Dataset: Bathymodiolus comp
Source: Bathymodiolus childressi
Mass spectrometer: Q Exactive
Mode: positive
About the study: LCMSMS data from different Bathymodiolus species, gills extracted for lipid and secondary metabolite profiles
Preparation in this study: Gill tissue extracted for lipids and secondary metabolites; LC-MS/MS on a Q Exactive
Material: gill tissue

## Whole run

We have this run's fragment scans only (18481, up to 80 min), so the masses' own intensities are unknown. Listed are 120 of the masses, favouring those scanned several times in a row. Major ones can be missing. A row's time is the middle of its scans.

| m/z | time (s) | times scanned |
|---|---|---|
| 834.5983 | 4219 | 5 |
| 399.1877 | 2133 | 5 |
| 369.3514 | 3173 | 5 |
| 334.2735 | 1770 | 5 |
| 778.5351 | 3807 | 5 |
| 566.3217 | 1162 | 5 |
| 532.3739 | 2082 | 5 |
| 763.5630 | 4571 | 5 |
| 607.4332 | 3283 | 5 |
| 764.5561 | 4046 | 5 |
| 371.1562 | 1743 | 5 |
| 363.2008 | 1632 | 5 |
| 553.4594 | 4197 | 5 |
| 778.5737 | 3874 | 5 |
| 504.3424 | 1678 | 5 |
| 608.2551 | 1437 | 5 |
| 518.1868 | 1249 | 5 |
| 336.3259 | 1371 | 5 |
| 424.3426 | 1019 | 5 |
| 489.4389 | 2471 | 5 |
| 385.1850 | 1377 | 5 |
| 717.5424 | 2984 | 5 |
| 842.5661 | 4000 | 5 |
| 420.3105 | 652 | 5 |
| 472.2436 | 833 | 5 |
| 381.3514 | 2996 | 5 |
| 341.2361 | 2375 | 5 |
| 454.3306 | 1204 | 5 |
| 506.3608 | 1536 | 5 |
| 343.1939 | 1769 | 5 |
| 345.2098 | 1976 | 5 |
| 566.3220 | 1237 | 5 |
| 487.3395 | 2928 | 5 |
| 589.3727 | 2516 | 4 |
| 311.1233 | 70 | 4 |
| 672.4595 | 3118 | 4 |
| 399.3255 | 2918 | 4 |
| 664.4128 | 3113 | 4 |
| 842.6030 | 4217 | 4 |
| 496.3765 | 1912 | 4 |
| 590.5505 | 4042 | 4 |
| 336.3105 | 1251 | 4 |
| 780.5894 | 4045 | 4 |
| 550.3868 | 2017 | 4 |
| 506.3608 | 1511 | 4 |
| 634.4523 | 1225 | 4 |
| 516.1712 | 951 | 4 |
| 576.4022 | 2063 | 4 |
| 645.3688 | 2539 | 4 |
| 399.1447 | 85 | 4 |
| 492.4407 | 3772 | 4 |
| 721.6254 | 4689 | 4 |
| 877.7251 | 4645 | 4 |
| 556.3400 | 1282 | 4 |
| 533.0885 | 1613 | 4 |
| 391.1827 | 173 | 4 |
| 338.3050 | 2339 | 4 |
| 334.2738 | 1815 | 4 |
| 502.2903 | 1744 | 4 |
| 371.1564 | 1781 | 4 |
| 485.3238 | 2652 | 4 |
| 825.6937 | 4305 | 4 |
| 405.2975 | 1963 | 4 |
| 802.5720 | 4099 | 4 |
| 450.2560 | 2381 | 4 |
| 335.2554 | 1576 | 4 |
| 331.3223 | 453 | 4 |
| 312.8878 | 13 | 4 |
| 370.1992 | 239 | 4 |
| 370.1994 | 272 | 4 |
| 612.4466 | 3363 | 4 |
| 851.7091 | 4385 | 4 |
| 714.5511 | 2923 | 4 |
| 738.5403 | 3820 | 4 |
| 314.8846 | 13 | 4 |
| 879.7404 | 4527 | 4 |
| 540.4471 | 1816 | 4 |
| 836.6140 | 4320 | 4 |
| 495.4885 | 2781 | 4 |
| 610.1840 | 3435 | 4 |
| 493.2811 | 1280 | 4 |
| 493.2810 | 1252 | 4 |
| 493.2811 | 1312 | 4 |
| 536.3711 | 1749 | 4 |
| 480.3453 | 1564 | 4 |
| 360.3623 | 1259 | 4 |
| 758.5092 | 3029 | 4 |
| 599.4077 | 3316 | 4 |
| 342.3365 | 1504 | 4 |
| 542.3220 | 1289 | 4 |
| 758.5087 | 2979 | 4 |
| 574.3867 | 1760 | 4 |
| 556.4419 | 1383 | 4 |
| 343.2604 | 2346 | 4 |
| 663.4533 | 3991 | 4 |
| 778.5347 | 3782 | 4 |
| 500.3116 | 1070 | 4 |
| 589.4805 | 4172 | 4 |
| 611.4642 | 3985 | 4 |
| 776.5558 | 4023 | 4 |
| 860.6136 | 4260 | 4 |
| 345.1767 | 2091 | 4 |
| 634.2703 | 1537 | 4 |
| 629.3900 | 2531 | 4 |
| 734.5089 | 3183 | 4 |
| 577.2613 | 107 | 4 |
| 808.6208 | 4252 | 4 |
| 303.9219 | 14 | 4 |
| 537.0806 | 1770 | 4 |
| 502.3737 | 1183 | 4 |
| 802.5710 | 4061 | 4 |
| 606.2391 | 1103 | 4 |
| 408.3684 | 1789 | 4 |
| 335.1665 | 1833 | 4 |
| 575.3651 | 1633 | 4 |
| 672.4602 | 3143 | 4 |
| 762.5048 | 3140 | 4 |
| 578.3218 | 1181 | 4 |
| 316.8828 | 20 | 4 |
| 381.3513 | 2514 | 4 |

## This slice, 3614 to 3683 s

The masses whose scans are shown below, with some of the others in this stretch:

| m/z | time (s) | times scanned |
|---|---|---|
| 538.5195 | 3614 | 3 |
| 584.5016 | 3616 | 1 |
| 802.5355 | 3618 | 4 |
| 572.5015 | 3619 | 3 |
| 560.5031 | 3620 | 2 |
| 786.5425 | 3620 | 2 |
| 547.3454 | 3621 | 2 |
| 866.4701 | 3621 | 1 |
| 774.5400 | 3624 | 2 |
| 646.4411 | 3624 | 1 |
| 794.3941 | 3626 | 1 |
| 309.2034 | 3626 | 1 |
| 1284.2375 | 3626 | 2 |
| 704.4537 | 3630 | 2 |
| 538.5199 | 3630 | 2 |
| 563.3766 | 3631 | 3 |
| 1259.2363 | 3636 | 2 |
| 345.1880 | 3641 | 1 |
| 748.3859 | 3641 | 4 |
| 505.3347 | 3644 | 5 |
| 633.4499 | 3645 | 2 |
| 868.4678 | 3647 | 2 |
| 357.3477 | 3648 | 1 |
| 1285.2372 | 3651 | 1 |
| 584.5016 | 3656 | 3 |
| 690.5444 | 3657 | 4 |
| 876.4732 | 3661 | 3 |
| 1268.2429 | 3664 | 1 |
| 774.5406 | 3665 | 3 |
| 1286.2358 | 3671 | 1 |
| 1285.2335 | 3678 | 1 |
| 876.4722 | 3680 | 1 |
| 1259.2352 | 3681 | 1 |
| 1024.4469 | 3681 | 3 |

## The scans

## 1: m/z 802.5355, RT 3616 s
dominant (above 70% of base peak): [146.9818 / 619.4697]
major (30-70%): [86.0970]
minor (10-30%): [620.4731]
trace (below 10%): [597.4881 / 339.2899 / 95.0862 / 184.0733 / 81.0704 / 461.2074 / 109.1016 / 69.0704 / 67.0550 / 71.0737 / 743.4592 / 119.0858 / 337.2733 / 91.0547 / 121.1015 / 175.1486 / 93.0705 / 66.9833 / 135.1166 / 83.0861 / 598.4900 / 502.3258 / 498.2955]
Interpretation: Best ion formula, uncertain: C44H78NNaO8P+. Estimated probability 0.78. Likely class: Glycerophospholipids.
Peak assignments:
- m/z 461.2074 C23H35NaO6P+
- m/z 339.2899 C21H39O3+
- m/z 146.9818 C2H5NaO4P+
- m/z 95.0862 C7H11+
- m/z 86.0970 C5H12N+
- m/z 81.0704 C6H9+

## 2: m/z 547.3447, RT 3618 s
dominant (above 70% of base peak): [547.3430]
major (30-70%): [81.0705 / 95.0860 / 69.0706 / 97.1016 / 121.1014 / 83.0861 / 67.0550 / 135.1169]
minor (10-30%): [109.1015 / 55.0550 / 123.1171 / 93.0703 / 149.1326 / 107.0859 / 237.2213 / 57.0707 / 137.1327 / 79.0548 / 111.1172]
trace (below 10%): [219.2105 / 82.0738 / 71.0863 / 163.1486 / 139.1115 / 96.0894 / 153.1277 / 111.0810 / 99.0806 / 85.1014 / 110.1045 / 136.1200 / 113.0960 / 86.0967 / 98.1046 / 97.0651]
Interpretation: Small ions: 163.1486 C12H19+, 153.1277 C10H17O+, 149.1326 C11H17+, 137.1327 C10H17+, 135.1169 C10H15+, 123.1171 C9H15+, 121.1014 C9H13+, 111.1172 C8H15+, 111.0810 C7H11O+, 109.1015 C8H13+, 107.0859 C8H11+, 99.0806 C6H11O+, 97.1016 C7H13+, 97.0651 C6H9O+, 95.0860 C7H11+, 93.0703 C7H9+, 86.0967 C5H12N+, 85.1014 C6H13+, 83.0861 C6H11+, 81.0705 C6H9+, 79.0548 C6H7+, 71.0863 C5H11+, 69.0706 C5H9+, 67.0550 C5H7+. Candidate ion formulas, none certain: C32H51O5S+ 0.23.

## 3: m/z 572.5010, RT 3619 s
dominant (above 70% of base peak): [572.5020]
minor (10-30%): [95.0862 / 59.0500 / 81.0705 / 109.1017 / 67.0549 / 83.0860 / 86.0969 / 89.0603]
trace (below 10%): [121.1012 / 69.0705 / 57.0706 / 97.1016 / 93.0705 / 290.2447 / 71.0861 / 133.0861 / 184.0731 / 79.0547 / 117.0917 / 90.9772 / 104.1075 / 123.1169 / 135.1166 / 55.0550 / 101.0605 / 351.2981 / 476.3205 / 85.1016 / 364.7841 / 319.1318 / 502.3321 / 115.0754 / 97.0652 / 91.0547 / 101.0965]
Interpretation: Likely formula C35H67NO3 ([M+Na]+, ion C35H67NNaO3+). Estimated probability 0.77.
Peak assignments:
- m/z 572.5020 precursor
- m/z 135.1166 C10H15+
- m/z 123.1169 C9H15+
- m/z 121.1012 C9H13+
- m/z 117.0917 C6H13O2+
- m/z 115.0754 C6H11O2+
- m/z 109.1017 C8H13+
- m/z 104.1075 C5H14NO+
- m/z 101.0965 C6H13O+
- m/z 101.0605 C5H9O2+
- m/z 97.1016 C7H13+
- m/z 97.0652 C6H9O+
- m/z 95.0862 C7H11+
- m/z 93.0705 C7H9+
- m/z 91.0547 C7H7+
- m/z 86.0969 C5H12N+
- m/z 85.1016 C6H13+
- m/z 83.0860 C6H11+
- m/z 81.0705 C6H9+
- m/z 79.0547 C6H7+
- m/z 71.0861 C5H11+
- m/z 69.0705 C5H9+
- m/z 67.0549 C5H7+
- m/z 59.0500 C3H7O+
- m/z 57.0706 C4H9+
- m/z 55.0550 C4H7+

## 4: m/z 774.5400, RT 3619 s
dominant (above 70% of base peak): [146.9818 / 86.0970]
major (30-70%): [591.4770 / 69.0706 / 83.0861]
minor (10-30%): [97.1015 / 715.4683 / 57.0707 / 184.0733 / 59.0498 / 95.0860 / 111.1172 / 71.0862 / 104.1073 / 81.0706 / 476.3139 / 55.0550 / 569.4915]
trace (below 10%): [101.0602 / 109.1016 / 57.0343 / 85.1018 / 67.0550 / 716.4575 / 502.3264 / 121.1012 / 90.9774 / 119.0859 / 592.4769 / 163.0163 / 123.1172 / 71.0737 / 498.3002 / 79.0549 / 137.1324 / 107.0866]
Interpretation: Mass differences fit C3H9N to 715.4683. Small ions: 111.1172 C8H15+, 109.1016 C8H13+, 104.1073 C5H14NO+, 101.0602 C5H9O2+, 97.1015 C7H13+, 95.0860 C7H11+, 86.0970 C5H12N+, 85.1018 C6H13+, 83.0861 C6H11+, 81.0706 C6H9+, 71.0862 C5H11+, 69.0706 C5H9+, 59.0498 C3H7O+. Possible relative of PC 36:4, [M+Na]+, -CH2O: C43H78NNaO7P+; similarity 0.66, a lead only.

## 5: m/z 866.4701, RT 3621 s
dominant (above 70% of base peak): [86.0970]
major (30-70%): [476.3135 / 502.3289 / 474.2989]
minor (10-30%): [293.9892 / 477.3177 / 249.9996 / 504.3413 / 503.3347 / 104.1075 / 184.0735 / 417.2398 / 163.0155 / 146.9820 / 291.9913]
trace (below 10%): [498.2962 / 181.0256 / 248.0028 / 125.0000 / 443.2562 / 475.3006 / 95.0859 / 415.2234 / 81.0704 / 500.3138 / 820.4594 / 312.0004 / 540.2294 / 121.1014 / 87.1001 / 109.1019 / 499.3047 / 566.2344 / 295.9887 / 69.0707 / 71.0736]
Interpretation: Small ions: 121.1014 C9H13+, 104.1075 C5H14NO+, 95.0859 C7H11+, 86.0970 C5H12N+, 81.0704 C6H9+.

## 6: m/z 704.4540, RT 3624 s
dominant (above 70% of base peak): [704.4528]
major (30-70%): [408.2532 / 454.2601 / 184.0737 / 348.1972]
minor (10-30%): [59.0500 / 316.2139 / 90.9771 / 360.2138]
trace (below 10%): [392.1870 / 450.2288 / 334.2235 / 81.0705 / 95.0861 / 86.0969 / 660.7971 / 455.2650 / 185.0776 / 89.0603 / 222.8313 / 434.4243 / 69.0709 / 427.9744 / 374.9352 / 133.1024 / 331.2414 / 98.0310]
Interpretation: Small ions: 95.0861 C7H11+, 89.0603 C4H9O2+, 86.0969 C5H12N+, 81.0705 C6H9+.

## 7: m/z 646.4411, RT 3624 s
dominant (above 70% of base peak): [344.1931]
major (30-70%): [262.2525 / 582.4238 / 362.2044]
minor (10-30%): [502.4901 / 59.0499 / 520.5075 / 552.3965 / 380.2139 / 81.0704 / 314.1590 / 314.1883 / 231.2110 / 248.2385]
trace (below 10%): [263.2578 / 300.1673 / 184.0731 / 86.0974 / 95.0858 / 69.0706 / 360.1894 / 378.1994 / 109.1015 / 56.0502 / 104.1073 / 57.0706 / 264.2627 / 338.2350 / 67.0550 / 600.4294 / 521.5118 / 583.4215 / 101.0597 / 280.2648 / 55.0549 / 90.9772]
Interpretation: Small ions: 109.1015 C8H13+, 104.1073 C5H14NO+, 101.0597 C5H9O2+, 95.0858 C7H11+, 81.0704 C6H9+, 69.0706 C5H9+, 67.0550 C5H7+, 59.0499 C3H7O+, 57.0706 C4H9+, 56.0502 C3H6N+, 55.0549 C4H7+.

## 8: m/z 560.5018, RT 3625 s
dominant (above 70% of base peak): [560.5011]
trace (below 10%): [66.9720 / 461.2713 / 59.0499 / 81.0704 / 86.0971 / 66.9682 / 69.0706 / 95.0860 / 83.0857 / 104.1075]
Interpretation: Ion formula C34H67NNaO3+; adduct and structure open. Estimated probability 0.98. Likely class: Sphingolipids. This ion alone may not settle the call.
Peak assignments:
- m/z 560.5011 precursor
- m/z 104.1075 C5H14NO+
- m/z 95.0860 C7H11+
- m/z 86.0971 C5H12N+
- m/z 83.0857 C6H11+
- m/z 81.0704 C6H9+
- m/z 69.0706 C5H9+
- m/z 59.0499 C3H7O+

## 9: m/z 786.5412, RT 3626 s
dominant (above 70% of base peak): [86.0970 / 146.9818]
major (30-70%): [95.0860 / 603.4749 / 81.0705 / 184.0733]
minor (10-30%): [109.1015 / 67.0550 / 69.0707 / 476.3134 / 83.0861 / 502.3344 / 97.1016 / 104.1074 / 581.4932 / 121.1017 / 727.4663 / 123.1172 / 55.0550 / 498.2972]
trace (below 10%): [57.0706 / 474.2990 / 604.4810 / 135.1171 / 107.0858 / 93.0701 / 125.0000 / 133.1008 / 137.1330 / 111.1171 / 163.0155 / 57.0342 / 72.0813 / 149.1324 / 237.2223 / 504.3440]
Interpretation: Best ion formula, uncertain: C44H78NNaO7P+. Estimated probability 0.59.
Peak assignments:
- m/z 498.2972 C24H46NNaO6P+
- m/z 476.3134 C22H48NNaO6P+
- m/z 474.2990 C24H45NO6P+
- m/z 146.9818 C2H5NaO4P+
- m/z 135.1171 C10H15+
- m/z 133.1008 C10H13+
- m/z 123.1172 C9H15+
- m/z 121.1017 C9H13+
- m/z 109.1015 C8H13+
- m/z 107.0858 C8H11+
- m/z 104.1074 C5H14NO+
- m/z 97.1016 C7H13+
- m/z 95.0860 C7H11+
- m/z 93.0701 C7H9+
- m/z 86.0970 C5H12N+
- m/z 83.0861 C6H11+
- m/z 81.0705 C6H9+
- m/z 69.0707 C5H9+
- m/z 67.0550 C5H7+
- m/z 57.0706 C4H9+
- m/z 55.0550 C4H7+

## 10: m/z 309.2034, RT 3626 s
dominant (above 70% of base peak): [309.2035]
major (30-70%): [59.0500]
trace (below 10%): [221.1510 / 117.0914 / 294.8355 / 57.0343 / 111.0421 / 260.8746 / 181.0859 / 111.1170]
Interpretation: [M+Na]+ of C16H30O4; a weak lead is 2,2,4-Trimethyl-1,3-pentadienol diisobutyrate, CC(C)C(=O)OCC(C)(C)C(OC(=O)C(C)C)C(C)C or something close to it. Estimated probability 0.61.
Structure candidates for C16H30O4 [M+Na]+, most likely first:
- 2,2,4-Trimethyl-1,3-pentadienol diisobutyrate, CC(C)C(=O)OCC(C)(C)C(OC(=O)C(C)C)C(C)C 30%
- other 70%
Peak assignments:
- m/z 309.2035 precursor
- m/z 117.0914 C6H13O2+
- m/z 111.1170 C8H15+
- m/z 111.0421 C4H8NaO2+
- m/z 59.0500 C3H7O+
- m/z 57.0343 C3H5O+

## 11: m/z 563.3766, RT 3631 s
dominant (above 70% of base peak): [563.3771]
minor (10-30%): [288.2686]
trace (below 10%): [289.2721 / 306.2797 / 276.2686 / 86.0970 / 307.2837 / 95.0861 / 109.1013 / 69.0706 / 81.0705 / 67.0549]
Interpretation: Ion formula C27H56NaO10+; adduct and structure open. This ion alone may not settle the call.

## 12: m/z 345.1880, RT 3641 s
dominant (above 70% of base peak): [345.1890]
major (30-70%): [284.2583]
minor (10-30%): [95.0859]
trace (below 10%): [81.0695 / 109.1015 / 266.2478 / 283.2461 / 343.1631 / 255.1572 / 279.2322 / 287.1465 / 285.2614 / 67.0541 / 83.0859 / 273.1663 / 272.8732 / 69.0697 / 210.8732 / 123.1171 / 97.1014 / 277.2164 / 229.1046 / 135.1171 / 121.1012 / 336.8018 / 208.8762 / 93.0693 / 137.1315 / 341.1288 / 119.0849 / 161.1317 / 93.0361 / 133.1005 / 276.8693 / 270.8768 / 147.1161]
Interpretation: Small ions: 123.1171 C9H15+, 109.1015 C8H13+, 97.1014 C7H13+, 95.0859 C7H11+, 83.0859 C6H11+, 69.0697 C5H9+, 67.0541 C5H7+.

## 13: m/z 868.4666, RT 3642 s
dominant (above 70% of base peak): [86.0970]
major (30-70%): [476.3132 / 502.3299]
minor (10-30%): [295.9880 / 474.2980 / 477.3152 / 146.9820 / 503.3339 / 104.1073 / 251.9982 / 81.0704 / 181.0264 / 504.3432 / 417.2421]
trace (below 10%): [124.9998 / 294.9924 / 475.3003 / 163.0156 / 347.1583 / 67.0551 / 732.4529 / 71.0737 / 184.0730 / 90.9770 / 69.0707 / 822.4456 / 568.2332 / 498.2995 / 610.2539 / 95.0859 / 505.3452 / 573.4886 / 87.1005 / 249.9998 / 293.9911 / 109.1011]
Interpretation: Small ions: 104.1073 C5H14NO+, 86.0970 C5H12N+, 81.0704 C6H9+. Commonly read as 104.1073 (choline), though other structures fit.

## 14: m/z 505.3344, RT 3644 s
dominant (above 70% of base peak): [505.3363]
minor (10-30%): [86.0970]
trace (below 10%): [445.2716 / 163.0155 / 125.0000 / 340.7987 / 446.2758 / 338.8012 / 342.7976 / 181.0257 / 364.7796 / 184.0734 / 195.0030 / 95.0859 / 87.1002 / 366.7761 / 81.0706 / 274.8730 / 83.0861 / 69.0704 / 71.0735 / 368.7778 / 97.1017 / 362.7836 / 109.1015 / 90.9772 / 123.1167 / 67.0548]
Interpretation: Small ions: 95.0859 C7H11+, 86.0970 C5H12N+, 83.0861 C6H11+, 81.0706 C6H9+.

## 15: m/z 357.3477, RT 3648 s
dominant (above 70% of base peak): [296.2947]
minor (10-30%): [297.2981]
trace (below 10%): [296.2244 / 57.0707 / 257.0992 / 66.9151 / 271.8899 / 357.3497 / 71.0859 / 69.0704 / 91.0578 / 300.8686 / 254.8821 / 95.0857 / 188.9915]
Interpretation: Best ion formula, uncertain: C21H45N2O2+.

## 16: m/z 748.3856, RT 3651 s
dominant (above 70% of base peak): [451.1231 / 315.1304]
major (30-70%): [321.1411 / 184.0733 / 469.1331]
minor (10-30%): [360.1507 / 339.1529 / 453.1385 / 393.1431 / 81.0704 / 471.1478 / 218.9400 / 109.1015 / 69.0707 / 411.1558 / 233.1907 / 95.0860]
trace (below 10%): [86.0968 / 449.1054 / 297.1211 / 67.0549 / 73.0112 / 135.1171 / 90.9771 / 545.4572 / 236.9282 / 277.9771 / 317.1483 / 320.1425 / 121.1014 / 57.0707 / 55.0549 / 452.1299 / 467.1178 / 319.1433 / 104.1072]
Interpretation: Small ions: 135.1171 C10H15+, 121.1014 C9H13+, 109.1015 C8H13+, 95.0860 C7H11+, 86.0968 C5H12N+, 81.0704 C6H9+, 69.0707 C5H9+, 67.0549 C5H7+, 55.0549 C4H7+. Candidate ion formulas, none certain: C30H64NNaO16P+ 0.09.

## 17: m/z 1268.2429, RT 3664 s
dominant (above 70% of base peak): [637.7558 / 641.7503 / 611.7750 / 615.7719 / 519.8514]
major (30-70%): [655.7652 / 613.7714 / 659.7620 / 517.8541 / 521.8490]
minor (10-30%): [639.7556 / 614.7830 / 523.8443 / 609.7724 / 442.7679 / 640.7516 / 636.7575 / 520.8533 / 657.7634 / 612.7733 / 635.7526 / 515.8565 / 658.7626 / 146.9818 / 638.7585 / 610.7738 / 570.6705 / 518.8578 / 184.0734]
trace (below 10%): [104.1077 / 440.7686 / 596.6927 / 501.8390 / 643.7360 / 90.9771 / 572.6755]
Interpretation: Small ions: 104.1077 C5H14NO+.

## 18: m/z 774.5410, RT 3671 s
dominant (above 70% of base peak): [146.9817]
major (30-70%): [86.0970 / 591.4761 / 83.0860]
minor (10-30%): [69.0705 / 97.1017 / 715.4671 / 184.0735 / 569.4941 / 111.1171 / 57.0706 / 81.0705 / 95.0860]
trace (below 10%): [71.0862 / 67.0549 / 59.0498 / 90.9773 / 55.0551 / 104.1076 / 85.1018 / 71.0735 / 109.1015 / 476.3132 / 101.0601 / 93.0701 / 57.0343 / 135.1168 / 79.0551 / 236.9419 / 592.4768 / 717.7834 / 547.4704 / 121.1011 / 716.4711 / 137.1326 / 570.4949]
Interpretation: Small ions: 111.1171 C8H15+, 104.1076 C5H14NO+, 97.1017 C7H13+, 95.0860 C7H11+, 86.0970 C5H12N+, 83.0860 C6H11+, 81.0705 C6H9+, 71.0862 C5H11+, 69.0705 C5H9+, 67.0549 C5H7+, 59.0498 C3H7O+, 57.0706 C4H9+.

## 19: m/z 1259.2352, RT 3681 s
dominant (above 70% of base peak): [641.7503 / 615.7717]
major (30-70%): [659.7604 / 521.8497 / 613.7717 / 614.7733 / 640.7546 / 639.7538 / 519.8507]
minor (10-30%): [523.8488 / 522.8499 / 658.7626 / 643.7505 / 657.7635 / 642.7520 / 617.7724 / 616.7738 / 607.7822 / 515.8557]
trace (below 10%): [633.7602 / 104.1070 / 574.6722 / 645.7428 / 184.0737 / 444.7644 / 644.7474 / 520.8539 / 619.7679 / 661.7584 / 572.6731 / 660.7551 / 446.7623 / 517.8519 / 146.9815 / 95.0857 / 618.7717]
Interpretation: Small ions: 104.1070 C5H14NO+, 95.0857 C7H11+.

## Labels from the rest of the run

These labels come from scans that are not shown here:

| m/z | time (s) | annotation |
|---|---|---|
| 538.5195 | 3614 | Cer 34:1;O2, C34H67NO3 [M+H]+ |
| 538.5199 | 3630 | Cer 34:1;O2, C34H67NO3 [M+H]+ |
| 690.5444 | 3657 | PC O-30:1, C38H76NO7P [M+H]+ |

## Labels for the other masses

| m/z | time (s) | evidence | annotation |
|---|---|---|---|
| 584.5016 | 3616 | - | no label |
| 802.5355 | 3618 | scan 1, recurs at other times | tentatively C44H78NNaO8P+ (perhaps background, or a peak's tail) |
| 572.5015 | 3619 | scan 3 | probably C35H67NO3 [M+Na]+ |
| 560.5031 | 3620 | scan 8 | probably C34H67NNaO3+ |
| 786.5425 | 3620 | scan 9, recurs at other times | tentatively C44H78NNaO7P+ (perhaps background, or a peak's tail) |
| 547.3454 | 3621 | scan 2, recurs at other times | no label (perhaps background, or a peak's tail) |
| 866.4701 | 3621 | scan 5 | no label |
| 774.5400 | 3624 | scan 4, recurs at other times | no label (perhaps background, or a peak's tail) |
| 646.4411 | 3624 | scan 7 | no label |
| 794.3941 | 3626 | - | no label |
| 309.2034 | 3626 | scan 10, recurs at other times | tentatively 2,2,4-Trimethyl-1,3-pentadienol diisobutyrate or an isomer, C16H30O4 [M+Na]+, usually a lab contaminant (perhaps background, or a peak's tail) |
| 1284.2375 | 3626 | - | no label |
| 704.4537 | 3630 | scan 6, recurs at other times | no label (perhaps background, or a peak's tail) |
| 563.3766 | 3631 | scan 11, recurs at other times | probably C27H56NaO10+ (perhaps background, or a peak's tail) |
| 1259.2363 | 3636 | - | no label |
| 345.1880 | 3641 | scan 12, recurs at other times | no label (perhaps background, or a peak's tail) |
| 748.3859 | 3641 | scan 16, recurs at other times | no label (perhaps background, or a peak's tail) |
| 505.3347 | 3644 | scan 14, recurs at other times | no label (perhaps background, or a peak's tail) |
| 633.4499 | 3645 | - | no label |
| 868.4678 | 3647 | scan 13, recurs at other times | no label (perhaps background, or a peak's tail) |
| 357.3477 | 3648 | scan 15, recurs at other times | tentatively C21H45N2O2+ (perhaps background, or a peak's tail) |
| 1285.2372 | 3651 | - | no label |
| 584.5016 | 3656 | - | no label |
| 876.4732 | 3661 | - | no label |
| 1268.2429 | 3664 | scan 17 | no label |
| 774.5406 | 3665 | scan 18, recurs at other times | no label (perhaps background, or a peak's tail) |
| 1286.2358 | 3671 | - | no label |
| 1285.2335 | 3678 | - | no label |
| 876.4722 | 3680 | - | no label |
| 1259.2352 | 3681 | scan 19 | no label |
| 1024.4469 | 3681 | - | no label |